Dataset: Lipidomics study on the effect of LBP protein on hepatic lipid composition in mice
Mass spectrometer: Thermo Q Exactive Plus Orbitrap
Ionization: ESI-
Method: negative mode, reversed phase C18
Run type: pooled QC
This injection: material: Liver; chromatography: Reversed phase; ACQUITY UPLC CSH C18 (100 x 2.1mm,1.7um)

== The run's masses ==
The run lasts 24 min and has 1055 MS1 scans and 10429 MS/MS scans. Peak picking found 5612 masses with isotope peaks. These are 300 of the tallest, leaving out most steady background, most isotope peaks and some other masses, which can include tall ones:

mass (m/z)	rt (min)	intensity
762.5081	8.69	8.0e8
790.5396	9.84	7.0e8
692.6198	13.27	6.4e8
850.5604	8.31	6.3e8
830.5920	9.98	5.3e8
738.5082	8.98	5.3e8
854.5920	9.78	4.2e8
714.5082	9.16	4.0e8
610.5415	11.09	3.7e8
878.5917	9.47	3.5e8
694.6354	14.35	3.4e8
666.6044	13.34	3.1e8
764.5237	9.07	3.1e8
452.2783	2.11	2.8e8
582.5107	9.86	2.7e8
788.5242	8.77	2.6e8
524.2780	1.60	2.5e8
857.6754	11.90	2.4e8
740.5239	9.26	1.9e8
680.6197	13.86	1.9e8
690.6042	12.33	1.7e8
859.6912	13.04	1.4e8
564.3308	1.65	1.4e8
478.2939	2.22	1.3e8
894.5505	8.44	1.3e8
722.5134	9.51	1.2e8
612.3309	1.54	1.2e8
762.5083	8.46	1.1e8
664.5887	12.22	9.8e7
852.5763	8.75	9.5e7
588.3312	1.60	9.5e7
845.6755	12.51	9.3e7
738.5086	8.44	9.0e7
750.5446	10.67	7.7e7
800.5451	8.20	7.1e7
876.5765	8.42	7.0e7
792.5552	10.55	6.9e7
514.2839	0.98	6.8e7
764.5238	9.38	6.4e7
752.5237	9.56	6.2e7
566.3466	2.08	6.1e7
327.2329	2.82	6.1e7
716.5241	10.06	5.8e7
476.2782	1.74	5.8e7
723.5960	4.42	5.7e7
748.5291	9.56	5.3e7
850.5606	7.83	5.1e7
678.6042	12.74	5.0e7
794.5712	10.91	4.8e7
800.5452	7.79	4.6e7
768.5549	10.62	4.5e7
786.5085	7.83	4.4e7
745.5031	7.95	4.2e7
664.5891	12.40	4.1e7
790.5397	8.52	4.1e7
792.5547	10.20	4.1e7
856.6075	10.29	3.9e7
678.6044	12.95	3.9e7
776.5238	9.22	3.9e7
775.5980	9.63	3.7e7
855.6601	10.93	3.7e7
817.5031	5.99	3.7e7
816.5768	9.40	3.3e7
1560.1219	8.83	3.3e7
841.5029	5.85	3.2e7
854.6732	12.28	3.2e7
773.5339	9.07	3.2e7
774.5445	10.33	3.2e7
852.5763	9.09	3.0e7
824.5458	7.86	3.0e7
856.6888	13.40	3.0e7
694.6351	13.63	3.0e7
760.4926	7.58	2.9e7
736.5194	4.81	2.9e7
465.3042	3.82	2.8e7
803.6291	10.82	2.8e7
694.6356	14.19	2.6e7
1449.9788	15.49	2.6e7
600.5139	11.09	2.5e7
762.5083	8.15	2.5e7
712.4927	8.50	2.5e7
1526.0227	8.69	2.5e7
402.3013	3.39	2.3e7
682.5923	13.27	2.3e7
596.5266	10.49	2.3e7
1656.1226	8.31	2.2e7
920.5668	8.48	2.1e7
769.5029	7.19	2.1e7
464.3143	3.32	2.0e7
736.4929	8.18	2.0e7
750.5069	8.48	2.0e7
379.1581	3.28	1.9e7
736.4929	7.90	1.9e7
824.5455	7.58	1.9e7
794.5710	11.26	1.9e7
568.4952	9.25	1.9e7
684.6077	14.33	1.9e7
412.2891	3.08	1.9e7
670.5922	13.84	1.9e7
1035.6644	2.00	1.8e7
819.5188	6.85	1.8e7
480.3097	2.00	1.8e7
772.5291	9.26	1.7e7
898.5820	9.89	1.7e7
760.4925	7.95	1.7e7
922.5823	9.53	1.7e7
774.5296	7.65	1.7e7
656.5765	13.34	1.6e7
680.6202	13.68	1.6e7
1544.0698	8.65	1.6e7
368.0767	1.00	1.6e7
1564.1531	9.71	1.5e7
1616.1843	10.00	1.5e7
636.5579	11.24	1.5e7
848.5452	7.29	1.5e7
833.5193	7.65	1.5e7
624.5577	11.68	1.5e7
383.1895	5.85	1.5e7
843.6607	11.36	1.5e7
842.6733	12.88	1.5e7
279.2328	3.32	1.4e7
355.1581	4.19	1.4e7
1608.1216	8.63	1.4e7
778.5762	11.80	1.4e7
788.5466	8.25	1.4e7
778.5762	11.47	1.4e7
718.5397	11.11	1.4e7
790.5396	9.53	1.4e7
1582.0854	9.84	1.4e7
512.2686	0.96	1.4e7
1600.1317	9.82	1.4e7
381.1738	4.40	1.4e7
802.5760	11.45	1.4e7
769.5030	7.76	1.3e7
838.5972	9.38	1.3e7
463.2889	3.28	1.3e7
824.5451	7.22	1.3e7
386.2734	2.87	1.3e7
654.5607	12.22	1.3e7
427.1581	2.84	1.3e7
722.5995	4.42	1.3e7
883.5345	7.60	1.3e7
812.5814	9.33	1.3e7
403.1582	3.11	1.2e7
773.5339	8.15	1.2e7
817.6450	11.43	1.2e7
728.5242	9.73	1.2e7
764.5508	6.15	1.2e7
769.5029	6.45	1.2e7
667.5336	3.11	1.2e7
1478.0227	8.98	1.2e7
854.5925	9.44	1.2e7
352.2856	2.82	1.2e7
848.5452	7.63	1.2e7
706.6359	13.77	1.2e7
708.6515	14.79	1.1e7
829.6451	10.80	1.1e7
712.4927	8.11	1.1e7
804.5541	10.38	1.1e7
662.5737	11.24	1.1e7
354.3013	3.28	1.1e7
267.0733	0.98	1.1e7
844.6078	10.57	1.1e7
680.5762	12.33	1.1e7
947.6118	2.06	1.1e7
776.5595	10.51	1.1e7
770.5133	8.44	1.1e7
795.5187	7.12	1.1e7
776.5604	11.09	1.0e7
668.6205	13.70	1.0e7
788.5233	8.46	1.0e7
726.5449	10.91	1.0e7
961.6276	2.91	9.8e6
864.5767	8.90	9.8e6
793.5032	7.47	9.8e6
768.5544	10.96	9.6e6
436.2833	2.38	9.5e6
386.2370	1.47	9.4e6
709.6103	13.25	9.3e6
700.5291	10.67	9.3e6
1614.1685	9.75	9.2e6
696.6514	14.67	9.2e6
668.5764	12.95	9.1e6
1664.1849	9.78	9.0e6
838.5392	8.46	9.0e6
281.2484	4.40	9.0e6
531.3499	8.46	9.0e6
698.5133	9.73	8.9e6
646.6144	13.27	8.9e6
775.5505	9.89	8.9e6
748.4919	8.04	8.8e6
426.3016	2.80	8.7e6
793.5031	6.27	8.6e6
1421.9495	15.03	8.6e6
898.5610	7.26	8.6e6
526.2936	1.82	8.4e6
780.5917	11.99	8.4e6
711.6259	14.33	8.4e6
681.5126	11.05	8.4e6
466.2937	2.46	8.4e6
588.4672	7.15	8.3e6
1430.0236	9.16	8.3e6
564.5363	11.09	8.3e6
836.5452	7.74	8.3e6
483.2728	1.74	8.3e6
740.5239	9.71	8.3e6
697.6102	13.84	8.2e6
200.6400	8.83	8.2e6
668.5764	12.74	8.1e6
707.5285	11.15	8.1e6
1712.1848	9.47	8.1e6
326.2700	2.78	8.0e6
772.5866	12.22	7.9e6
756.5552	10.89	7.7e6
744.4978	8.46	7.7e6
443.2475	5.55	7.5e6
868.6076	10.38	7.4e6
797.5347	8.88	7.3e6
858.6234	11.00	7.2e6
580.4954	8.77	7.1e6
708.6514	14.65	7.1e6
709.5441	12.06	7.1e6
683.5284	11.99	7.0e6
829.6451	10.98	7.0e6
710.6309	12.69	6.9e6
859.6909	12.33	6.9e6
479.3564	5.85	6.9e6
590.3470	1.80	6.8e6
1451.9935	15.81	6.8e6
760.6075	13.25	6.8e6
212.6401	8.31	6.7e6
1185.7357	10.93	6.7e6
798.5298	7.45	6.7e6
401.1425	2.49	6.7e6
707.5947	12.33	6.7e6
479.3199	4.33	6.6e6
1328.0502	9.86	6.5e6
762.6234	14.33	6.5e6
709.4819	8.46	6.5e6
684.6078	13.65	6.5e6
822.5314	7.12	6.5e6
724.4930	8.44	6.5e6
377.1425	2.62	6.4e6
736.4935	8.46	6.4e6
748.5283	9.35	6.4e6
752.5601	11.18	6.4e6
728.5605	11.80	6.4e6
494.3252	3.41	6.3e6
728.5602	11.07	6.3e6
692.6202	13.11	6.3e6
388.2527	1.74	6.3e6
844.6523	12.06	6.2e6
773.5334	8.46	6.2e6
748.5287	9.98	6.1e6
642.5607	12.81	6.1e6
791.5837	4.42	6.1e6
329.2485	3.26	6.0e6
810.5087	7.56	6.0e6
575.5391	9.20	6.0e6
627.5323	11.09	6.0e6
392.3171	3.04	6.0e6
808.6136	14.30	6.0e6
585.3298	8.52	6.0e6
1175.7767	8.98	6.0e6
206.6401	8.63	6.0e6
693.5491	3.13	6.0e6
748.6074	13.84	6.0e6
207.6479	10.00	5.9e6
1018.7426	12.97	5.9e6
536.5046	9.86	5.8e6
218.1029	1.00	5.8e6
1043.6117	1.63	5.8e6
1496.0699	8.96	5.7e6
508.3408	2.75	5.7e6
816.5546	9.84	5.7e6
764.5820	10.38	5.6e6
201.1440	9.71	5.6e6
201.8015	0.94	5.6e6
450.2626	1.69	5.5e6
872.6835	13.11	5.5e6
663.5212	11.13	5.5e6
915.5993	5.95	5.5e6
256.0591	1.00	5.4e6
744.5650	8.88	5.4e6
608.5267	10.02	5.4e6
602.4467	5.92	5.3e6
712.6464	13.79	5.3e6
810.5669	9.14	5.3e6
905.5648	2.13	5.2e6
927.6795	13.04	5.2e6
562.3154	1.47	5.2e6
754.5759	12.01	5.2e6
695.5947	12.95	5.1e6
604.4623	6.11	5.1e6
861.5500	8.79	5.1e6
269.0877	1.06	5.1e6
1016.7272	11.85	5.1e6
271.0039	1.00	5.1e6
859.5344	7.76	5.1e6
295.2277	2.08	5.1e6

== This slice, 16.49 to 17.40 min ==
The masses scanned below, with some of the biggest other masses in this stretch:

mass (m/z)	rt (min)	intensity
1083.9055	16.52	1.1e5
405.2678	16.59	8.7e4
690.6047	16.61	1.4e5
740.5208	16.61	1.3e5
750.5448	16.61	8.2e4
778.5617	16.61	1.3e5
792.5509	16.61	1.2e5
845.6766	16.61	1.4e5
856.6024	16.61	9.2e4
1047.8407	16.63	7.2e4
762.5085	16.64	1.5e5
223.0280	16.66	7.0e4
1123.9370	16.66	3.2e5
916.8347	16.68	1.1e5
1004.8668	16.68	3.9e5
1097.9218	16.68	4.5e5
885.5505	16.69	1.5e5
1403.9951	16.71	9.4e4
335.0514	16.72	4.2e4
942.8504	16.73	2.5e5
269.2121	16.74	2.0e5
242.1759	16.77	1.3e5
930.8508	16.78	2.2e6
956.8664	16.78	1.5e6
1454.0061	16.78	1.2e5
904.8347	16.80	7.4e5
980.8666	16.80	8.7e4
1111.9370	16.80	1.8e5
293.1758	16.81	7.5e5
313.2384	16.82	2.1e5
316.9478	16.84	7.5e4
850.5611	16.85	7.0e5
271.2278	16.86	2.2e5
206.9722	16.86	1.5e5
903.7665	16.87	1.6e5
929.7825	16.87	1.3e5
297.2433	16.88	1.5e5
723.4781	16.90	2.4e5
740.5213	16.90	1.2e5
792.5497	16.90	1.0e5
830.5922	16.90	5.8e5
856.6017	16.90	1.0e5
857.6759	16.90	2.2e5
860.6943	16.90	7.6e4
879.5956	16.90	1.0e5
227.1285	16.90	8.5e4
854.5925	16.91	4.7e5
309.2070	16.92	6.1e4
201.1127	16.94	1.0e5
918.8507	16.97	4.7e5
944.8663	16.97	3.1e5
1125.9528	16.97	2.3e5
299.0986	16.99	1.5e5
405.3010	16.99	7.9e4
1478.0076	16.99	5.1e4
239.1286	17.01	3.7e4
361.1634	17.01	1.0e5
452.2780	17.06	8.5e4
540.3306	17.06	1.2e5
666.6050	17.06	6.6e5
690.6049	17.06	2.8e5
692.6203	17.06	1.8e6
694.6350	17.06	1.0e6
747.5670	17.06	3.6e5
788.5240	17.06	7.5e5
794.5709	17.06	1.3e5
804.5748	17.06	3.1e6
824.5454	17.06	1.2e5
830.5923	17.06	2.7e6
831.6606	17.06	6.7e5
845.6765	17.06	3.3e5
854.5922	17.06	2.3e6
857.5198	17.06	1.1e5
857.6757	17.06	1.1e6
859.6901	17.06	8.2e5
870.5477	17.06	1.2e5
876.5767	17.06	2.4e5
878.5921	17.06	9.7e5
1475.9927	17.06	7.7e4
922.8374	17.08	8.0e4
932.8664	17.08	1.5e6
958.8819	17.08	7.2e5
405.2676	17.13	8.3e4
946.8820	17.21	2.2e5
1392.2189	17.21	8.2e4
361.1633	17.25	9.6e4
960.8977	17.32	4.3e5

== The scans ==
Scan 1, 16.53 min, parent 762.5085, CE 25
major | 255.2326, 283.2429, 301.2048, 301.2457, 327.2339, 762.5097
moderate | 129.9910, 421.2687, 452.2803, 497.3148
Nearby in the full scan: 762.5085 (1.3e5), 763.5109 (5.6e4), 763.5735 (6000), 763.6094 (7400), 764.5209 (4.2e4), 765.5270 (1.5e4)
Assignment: Likely formula C43H74NO8P ([M-H]-, ion C43H73NO8P-). Class: Glycerophospholipids.
Peak formulas, by exact mass: m/z 762.5097 C43H73NO8P- precursor; m/z 497.3148 C30H43NO5-•; m/z 452.2803 C28H38NO4-; m/z 301.2048 C19H27NO2-•; m/z 283.2429 C21H31-; m/z 255.2326 C16H31O2-; m/z 129.9910 C4H2O5-•

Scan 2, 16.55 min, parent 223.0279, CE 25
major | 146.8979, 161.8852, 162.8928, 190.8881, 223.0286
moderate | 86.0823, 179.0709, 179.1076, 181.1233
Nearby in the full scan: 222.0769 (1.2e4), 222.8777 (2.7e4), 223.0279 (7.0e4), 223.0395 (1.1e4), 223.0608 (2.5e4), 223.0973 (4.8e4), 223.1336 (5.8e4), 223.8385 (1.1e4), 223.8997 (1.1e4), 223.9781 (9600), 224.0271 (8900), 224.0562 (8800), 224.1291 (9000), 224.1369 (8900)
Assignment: Reads as inorganic or metal-containing ion. The spectrum may be mixed.

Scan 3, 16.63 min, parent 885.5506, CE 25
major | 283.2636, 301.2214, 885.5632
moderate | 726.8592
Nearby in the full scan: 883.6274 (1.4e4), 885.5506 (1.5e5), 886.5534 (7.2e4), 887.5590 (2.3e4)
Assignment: Ion formula probably C47H82O13P-.

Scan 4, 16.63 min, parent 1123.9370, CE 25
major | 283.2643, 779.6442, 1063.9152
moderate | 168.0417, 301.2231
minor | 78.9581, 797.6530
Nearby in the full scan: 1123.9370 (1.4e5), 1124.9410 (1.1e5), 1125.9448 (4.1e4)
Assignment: Ion formula probably C66H128N2O9P-.
Ranked candidates for C65H127N2O7P [M+HCOO]-: CCCCCCCCC=CCCCCCCCCCCCCCC(=O)NC(COP(=O)([O-])OCC[N+](C)(C)C)C(C=CCCCCCCCCCCCCC)OC(=O)CCCCCCCCCCCCCCCCC 0.11; CCCCCCCCC=CCCCCCCCCCCCCCCCC(=O)NC(COP(=O)([O-])OCC[N+](C)(C)C)C(C=CCCCCCCCCCCC)OC(=O)CCCCCCCCCCCCCCCCC 0.08; other 0.81
Peak formulas, by exact mass: m/z 1063.9152 C64H124N2O7P- (loss of C2H4O2); m/z 779.6442 C46H88N2O5P-; m/z 283.2643 C18H35O2-; m/z 168.0417 C8H8O4-•; m/z 78.9581 O3P-

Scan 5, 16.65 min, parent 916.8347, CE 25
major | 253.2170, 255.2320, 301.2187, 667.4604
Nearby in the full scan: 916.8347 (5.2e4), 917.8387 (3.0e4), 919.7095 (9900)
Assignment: Ion formula probably C58H110NO6-. A better scan would help confirm this.

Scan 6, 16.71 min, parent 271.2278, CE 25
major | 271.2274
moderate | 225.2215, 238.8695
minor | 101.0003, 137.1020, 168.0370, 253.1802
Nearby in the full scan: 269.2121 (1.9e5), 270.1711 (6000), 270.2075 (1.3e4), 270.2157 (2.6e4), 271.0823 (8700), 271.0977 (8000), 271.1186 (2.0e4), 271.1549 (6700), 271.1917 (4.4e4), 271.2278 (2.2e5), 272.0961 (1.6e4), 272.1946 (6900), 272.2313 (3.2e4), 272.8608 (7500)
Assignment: Ion formula C16H31O3-; adduct and structure open. A better scan would help confirm this.

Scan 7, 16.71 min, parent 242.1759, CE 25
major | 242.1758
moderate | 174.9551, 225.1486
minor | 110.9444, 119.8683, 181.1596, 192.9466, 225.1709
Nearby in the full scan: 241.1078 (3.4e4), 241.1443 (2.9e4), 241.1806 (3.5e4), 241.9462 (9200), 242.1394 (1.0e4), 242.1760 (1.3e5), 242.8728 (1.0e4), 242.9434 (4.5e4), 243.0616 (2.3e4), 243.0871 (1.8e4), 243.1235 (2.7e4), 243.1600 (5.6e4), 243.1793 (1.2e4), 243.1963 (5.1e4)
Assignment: Ion formula probably C13H24NO3-. A better scan would help confirm this.

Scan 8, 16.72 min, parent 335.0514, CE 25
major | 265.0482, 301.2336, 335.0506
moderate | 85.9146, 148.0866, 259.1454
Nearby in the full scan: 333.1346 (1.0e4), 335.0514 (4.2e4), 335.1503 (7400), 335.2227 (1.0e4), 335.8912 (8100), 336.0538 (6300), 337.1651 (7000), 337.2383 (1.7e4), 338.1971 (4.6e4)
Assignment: Likely Bisphenol AF, Oc1ccc(C(c2ccc(O)cc2)(C(F)(F)F)C(F)(F)F)cc1 (C15H10F6O2, [M-H]-).
Ranked candidates for C15H10F6O2 [M-H]-: Bisphenol AF, Oc1ccc(C(c2ccc(O)cc2)(C(F)(F)F)C(F)(F)F)cc1 0.71; Oc1ccccc1C(c1ccccc1O)(C(F)(F)F)C(F)(F)F 0.05; other 0.24
Peak formulas, by exact mass: m/z 335.0506 C15H9F6O2- precursor; m/z 265.0482 C14H8F3O2- (*C(c1ccc(O)cc1)(c1ccc(O)cc1)C(F)(F)F)

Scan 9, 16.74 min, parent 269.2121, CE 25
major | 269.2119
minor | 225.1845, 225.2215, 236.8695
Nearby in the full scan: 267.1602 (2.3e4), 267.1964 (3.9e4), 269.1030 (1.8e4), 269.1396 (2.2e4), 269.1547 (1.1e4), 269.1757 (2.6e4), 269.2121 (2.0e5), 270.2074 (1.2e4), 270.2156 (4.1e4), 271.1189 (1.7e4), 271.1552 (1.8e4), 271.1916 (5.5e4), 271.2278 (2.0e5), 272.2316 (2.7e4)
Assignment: Ion formula probably C16H29O3-.

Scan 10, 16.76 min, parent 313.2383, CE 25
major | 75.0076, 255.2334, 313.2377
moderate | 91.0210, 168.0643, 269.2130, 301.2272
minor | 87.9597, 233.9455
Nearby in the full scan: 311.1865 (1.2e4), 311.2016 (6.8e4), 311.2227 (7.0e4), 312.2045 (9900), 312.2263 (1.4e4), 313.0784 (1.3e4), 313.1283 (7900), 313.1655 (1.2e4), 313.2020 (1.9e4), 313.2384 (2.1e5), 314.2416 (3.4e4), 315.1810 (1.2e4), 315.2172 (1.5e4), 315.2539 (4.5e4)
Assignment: Likely formula C18H34O4 ([M-H]-, ion C18H33O4-).

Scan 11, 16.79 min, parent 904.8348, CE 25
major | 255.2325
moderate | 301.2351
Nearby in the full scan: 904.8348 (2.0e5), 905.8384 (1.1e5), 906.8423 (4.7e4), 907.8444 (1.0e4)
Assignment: Ion formula C57H110NO6-; adduct and structure open.
Peak formulas, by exact mass: m/z 255.2325 C16H31O2-

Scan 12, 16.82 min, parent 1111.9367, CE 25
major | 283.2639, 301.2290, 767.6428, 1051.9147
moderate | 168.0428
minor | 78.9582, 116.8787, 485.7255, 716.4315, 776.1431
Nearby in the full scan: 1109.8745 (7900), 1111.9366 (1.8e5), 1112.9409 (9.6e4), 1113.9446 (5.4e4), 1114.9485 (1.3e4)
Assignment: Ion formula probably C65H128N2O9P-.
Ranked candidates for C64H127N2O7P [M+HCOO]-: CCCCCCCCCCCCC=CC(OC(=O)CCCCCCCCCCCCCCCCC)C(COP(=O)([O-])OCC[N+](C)(C)C)NC(=O)CCCCCCCCCCCCCCCCCCCCCCC 0.25; other 0.75
Peak formulas, by exact mass: m/z 1051.9147 C63H124N2O7P- (loss of C2H4O2); m/z 767.6428 C45H88N2O5P-; m/z 283.2639 C18H35O2-; m/z 168.0428 C4H11NO4P-

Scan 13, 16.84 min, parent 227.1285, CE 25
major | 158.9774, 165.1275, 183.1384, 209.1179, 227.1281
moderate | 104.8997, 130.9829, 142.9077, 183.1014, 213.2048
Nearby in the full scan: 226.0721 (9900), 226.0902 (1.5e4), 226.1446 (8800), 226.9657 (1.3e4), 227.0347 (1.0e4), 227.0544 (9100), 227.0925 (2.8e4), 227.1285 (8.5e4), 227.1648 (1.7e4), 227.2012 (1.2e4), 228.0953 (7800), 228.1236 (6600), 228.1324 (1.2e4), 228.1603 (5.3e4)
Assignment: A weak lead: FA 12:2;O2, C12H20O4, [M-H]-. The spectrum may be mixed.
Peak formulas, by exact mass: m/z 227.1281 C12H19O4- precursor; m/z 209.1179 C12H17O3- (loss of H2O); m/z 183.1384 C11H19O2- (loss of CO2); m/z 165.1275 C11H17O- (loss of CH2O3)

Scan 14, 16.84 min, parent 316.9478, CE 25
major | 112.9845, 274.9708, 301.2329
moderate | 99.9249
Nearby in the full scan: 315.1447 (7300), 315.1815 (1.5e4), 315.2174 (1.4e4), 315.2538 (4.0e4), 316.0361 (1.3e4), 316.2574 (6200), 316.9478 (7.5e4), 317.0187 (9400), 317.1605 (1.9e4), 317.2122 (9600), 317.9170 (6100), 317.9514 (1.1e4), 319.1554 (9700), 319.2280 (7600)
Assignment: Reads as inorganic or metal-containing ion.

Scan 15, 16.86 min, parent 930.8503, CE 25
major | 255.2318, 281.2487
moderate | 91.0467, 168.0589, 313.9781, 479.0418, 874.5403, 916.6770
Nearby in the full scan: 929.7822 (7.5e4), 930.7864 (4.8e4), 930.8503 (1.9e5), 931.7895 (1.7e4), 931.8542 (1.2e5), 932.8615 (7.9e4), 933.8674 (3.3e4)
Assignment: Ion formula probably C59H112NO6-.
Peak formulas, by exact mass: m/z 281.2487 C18H33O2-; m/z 255.2318 C16H31O2-; m/z 168.0589 C12H8O-•

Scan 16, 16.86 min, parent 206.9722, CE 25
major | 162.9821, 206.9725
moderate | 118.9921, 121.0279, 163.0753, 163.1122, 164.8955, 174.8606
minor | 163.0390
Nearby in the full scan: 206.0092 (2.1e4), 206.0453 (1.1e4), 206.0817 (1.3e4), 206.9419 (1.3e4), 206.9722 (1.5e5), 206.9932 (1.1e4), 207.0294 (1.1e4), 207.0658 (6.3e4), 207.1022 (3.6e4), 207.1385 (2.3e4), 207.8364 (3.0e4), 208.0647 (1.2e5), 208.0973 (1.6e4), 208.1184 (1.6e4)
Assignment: Reads as inorganic or metal-containing ion. A better scan would help confirm this. The spectrum may be mixed.

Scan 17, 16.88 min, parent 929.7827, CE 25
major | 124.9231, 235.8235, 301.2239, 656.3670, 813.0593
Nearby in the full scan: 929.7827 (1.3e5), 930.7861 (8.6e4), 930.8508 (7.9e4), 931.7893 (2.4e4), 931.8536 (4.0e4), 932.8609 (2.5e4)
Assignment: Ion formula probably C58H105O8-. Some main peaks are unassigned, so the spectrum may be mixed.

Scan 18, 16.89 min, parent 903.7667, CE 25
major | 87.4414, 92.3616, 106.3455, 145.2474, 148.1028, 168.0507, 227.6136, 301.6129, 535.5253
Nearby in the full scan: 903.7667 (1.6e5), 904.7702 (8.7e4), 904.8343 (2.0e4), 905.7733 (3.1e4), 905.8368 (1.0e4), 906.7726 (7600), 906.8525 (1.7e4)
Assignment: Ion formula probably C56H103O8-. Some main peaks are unassigned, so the spectrum may be mixed.

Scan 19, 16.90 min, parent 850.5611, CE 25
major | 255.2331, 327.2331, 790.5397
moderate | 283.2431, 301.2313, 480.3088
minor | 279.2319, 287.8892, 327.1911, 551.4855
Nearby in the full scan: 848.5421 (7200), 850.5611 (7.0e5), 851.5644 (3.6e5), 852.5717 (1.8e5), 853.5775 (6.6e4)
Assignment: The fragments point to phosphatidylcholine: PC 16:0_22:6, C46H80NO8P, [M+HCOO]-.
Peak formulas, by exact mass: m/z 790.5397 C45H77NO8P- (loss of C2H4O2); m/z 480.3088 C23H47NO7P-; m/z 327.2331 C22H31O2-; m/z 283.2431 C21H31-; m/z 255.2331 C16H31O2-

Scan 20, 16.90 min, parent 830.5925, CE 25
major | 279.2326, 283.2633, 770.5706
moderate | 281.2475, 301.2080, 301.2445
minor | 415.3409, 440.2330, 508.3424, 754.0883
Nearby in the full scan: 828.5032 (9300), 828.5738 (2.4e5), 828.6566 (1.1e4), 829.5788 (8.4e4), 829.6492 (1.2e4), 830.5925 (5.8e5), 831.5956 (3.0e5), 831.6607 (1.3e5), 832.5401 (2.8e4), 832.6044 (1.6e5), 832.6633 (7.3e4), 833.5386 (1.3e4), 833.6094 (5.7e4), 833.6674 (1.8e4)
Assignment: The fragments point to phosphatidylcholine: PC 18:0_18:2, C44H84NO8P, [M+HCOO]-.
Peak formulas, by exact mass: m/z 770.5706 C43H81NO8P- (loss of C2H4O2); m/z 283.2633 C18H35O2-; m/z 281.2475 C18H33O2-; m/z 279.2326 C18H31O2-

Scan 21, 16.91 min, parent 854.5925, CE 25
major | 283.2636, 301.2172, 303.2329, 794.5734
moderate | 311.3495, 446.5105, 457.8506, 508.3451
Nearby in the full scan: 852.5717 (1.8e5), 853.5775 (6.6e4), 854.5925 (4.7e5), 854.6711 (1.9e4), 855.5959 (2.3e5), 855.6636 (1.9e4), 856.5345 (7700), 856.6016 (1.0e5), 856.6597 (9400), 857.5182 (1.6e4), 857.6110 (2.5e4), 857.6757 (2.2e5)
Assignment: The fragments point to phosphatidylcholine: PC 18:0_20:4, C46H84NO8P, [M+HCOO]-.
Peak formulas, by exact mass: m/z 303.2329 C20H31O2-; m/z 301.2172 C20H29O2-; m/z 283.2636 C18H35O2-

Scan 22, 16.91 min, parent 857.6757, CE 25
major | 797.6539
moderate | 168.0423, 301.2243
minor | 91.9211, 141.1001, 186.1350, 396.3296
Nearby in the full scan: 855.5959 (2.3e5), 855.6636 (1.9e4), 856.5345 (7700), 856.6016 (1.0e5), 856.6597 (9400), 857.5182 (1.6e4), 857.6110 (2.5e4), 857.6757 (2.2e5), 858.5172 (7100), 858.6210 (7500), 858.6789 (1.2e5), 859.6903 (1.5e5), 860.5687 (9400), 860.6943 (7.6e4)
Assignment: Fragments are those of a sphingomyelin. Mass fits SM 42:2;O2, C47H93N2O6P, as [M+HCOO]-. Only the total of carbons and double bonds is known.
Peak formulas, by exact mass: m/z 797.6539 C46H90N2O6P- (loss of C2H4O2); m/z 168.0423 C4H11NO4P-

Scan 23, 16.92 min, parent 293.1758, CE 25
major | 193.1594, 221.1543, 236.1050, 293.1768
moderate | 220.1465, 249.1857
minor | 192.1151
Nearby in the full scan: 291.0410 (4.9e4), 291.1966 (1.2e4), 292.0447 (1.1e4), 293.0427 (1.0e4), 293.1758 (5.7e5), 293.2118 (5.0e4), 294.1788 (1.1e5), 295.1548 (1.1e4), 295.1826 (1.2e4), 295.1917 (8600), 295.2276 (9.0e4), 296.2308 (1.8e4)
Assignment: Level 4: C17H25O4-.
Peak formulas, by exact mass: m/z 293.1768 C17H25O4- precursor; m/z 249.1857 C16H25O2- (loss of CO2); m/z 236.1050 C13H16O4-•; m/z 221.1543 C14H21O2- (loss of C3H4O2); m/z 220.1465 C14H20O2-•; m/z 193.1594 C13H21O-

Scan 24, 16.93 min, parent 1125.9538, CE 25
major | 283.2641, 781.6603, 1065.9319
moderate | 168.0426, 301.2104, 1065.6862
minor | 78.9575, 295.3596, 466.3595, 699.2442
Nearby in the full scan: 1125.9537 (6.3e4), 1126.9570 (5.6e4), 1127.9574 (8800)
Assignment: Tentatively CCCCCCCCCCCCCC=CC(OC(=O)CCCCCCCCCCCCCCCCC)C(COP(=O)([O-])OCC[N+](C)(C)C)NC(=O)CCCCCCCCCCCCCCCCCCCCCCC or a related isomer (C65H129N2O7P, [M+HCOO]-).
Ranked candidates for C65H129N2O7P [M+HCOO]-: CCCCCCCCCCCCCC=CC(OC(=O)CCCCCCCCCCCCCCCCC)C(COP(=O)([O-])OCC[N+](C)(C)C)NC(=O)CCCCCCCCCCCCCCCCCCCCCCC 0.16; CCCCCCCCCCCC=CC(OC(=O)CCCCCCCCCCCCCCCCC)C(COP(=O)([O-])OCC[N+](C)(C)C)NC(=O)CCCCCCCCCCCCCCCCCCCCCCCCC 0.07; other 0.77
Peak formulas, by exact mass: m/z 1065.9319 C64H126N2O7P- (loss of C2H4O2); m/z 781.6603 C46H90N2O5P-; m/z 283.2641 C18H35O2-; m/z 168.0426 C4H11NO4P-

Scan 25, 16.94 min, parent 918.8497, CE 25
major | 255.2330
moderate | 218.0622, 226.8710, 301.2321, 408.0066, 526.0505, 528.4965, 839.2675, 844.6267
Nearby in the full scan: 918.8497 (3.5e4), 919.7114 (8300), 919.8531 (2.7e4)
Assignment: Ion formula probably C58H112NO6-. Class: Fatty Acyls.
Peak formulas, by exact mass: m/z 255.2330 C16H31O2-

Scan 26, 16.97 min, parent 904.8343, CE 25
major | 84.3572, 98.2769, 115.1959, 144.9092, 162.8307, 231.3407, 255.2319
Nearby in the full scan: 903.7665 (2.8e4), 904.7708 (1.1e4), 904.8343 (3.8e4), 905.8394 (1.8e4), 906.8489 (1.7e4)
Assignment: Ion formula C57H110NO6-; adduct and structure open. Some main peaks are unassigned, so the spectrum may be mixed.

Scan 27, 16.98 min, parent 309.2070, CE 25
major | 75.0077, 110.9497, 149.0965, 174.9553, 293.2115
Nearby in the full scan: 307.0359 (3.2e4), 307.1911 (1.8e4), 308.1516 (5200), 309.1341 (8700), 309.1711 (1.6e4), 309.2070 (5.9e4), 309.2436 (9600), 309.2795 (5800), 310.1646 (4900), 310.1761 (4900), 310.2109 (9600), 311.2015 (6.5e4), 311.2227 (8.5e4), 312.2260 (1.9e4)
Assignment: Ion formula probably C18H29O4-. A better scan would help confirm this.

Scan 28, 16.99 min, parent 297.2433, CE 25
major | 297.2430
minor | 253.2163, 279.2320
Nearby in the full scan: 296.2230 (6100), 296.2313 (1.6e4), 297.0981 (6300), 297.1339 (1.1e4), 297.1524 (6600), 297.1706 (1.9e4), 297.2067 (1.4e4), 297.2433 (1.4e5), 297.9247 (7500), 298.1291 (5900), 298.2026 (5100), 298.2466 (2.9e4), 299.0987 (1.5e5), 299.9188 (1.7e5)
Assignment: Ion formula C18H33O3-; adduct and structure open.
Peak formulas, by exact mass: m/z 297.2430 C18H33O3- precursor; m/z 279.2320 C18H31O2- (loss of H2O); m/z 253.2163 C16H29O2- (loss of C2H4O)

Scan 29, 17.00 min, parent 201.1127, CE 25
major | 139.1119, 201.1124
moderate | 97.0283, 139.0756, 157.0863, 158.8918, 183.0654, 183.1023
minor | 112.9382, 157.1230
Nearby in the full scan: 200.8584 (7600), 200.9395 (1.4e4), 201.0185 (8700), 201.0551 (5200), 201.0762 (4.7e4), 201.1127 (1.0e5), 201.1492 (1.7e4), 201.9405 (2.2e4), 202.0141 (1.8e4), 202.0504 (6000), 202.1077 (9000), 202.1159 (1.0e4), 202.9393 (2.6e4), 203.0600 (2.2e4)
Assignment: Likely formula C10H18O4 ([M-H]-, ion C10H17O4-). A better scan would help confirm this.
Ranked candidates for C10H18O4 [M-H]-: Sebacic acid, O=C(O)CCCCCCCCC(=O)O 0.39; 3-hydroxy-4-oxodecanoic acid, CCCCCCC(=O)C(O)CC(=O)O 0.03; other 0.58
Peak formulas, by exact mass: m/z 201.1124 C10H17O4- precursor; m/z 183.1023 C10H15O3- (loss of H2O); m/z 157.1230 C9H17O2- (loss of CO2); m/z 157.0863 C8H13O3- (loss of C2H4O); m/z 139.1119 C9H15O- (loss of CH2O3); m/z 139.0756 C8H11O2- (loss of C2H6O2)

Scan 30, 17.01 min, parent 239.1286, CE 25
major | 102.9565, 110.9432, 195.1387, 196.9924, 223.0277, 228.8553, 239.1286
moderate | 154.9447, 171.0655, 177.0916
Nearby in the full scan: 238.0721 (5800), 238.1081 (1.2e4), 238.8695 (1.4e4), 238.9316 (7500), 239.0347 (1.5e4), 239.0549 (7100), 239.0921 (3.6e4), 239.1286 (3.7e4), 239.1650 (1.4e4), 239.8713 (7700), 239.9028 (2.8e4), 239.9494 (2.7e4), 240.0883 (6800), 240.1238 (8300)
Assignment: Ion formula probably C13H19O4-. This ion alone may not settle the call. The spectrum may be mixed.

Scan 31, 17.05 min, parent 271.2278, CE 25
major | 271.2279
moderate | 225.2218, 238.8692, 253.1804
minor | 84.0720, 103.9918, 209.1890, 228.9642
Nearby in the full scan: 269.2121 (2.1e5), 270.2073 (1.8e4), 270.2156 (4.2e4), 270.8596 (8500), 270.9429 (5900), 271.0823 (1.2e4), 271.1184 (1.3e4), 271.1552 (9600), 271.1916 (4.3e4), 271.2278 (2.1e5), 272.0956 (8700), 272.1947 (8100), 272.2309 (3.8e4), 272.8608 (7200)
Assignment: Ion formula probably C16H31O3-. A better scan would help confirm this.

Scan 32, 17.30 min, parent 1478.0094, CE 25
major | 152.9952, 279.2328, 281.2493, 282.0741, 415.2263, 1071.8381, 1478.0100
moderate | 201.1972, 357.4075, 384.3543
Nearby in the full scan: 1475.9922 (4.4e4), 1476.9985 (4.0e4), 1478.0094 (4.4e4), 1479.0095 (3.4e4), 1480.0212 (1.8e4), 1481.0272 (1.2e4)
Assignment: Ion formula probably C83H145O17P2-. What was isolated is the M+2 isotope of that ion.

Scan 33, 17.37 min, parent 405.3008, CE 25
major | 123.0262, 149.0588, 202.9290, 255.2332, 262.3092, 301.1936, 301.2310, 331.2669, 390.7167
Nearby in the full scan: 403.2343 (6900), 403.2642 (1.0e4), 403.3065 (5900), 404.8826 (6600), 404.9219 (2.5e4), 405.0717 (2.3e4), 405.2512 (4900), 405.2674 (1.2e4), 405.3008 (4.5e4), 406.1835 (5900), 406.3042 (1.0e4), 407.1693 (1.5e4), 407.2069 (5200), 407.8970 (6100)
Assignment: Ion formula C25H41O4-; adduct and structure open. A better scan would help confirm this. Some main peaks are unassigned, so the spectrum may be mixed. The spectrum may be mixed.

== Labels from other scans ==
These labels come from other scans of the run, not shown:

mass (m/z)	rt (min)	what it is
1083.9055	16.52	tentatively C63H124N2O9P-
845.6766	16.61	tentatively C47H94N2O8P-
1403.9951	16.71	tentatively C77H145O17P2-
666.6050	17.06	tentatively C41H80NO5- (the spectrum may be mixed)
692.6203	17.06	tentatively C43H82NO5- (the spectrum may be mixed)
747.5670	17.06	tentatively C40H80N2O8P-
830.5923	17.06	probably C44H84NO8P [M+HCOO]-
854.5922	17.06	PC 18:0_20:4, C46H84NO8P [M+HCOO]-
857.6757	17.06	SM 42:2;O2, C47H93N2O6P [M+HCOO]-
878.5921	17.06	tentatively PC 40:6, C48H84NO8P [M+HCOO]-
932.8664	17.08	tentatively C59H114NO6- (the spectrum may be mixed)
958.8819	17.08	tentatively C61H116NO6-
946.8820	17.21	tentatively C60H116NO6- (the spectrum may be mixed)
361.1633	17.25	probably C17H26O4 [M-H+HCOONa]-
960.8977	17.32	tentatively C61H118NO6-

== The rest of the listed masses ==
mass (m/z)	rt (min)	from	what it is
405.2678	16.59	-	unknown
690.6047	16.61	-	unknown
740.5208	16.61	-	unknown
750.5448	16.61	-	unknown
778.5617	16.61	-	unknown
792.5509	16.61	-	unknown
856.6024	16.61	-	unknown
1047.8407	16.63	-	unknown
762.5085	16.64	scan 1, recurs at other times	probably C43H74NO8P [M-H]- (perhaps background, or a peak's tail)
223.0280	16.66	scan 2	probably an inorganic or metal-containing ion
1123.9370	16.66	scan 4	tentatively C66H128N2O9P-
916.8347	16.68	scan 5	tentatively C58H110NO6-
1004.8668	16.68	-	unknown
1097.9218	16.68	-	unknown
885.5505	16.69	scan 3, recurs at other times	tentatively C47H82O13P- (perhaps background, or a peak's tail)
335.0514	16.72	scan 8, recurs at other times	likely Bisphenol AF, C15H10F6O2 [M-H]-, usually a lab contaminant (perhaps background, or a peak's tail)
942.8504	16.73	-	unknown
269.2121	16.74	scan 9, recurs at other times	tentatively C16H29O3- (perhaps background, or a peak's tail)
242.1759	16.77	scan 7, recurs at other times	tentatively C13H24NO3- (perhaps background, or a peak's tail)
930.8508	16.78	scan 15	tentatively C59H112NO6-
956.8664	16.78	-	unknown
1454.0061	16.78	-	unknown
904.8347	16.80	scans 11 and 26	C57H110NO6-
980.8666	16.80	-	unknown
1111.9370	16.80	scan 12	tentatively C65H128N2O9P-
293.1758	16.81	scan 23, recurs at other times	C17H25O4- (perhaps background, or a peak's tail)
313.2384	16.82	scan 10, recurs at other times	probably C18H34O4 [M-H]- (perhaps background, or a peak's tail)
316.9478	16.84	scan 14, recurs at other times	probably an inorganic or metal-containing ion (perhaps background, or a peak's tail)
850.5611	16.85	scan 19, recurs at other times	PC 16:0_22:6, C46H80NO8P [M+HCOO]- (perhaps background, or a peak's tail)
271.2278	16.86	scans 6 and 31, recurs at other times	probably C16H31O3- (perhaps background, or a peak's tail)
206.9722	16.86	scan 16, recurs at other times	probably an inorganic or metal-containing ion (perhaps background, or a peak's tail)
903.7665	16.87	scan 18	tentatively C56H103O8- (the spectrum may be mixed)
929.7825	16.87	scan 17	tentatively C58H105O8- (the spectrum may be mixed)
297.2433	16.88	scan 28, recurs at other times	C18H33O3- (perhaps background, or a peak's tail)
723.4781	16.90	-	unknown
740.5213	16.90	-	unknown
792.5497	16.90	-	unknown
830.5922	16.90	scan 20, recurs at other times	PC 18:0_18:2, C44H84NO8P [M+HCOO]- (perhaps background, or a peak's tail)
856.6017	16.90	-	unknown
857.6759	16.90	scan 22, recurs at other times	SM 42:2;O2, C47H93N2O6P [M+HCOO]- (perhaps background, or a peak's tail)
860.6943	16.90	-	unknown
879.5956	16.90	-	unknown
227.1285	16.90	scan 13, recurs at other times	tentatively FA 12:2;O2, C12H20O4 [M-H]- (the spectrum may be mixed) (perhaps background, or a peak's tail)
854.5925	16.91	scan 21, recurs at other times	PC 18:0_20:4, C46H84NO8P [M+HCOO]- (perhaps background, or a peak's tail)
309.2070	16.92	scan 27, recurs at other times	tentatively C18H29O4- (perhaps background, or a peak's tail)
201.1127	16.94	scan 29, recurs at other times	probably C10H18O4 [M-H]- (perhaps background, or a peak's tail)
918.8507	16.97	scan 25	tentatively C58H112NO6-
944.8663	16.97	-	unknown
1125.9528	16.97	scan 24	tentatively CCCCCCCCCCCCCC=CC(OC(=O)CCCCCCCCCCCCCCCCC)C(COP(=O)([O-])OCC[N+](C)(C)C)NC(=O)CCCCCCCCCCCCCCCCCCCCCCC or an isomer, C65H129N2O7P [M+HCOO]-
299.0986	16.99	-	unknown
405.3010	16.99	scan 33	probably C25H41O4- (the spectrum may be mixed)
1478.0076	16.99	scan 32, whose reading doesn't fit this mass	unknown
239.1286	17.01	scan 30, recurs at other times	tentatively C13H19O4- (the spectrum may be mixed) (perhaps background, or a peak's tail)
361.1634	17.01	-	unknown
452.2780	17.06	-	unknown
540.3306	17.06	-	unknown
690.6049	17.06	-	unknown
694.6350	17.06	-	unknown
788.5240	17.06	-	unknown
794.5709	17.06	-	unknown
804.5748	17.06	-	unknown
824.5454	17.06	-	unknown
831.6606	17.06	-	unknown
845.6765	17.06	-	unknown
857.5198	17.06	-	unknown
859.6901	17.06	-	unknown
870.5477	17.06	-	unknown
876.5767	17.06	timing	probably [M-H+HCOONa]- of the molecule that gives 854.5922 (PC 18:0_20:4)
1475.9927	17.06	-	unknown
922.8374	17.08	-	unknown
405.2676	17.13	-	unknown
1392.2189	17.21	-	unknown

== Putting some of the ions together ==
- At 17.06 min, 2 masses probably come from one molecule, PC 18:0_20:4 (C46H84NO8P): 854.5922 [M+HCOO]- and 876.5767 [M-H+HCOONa]-.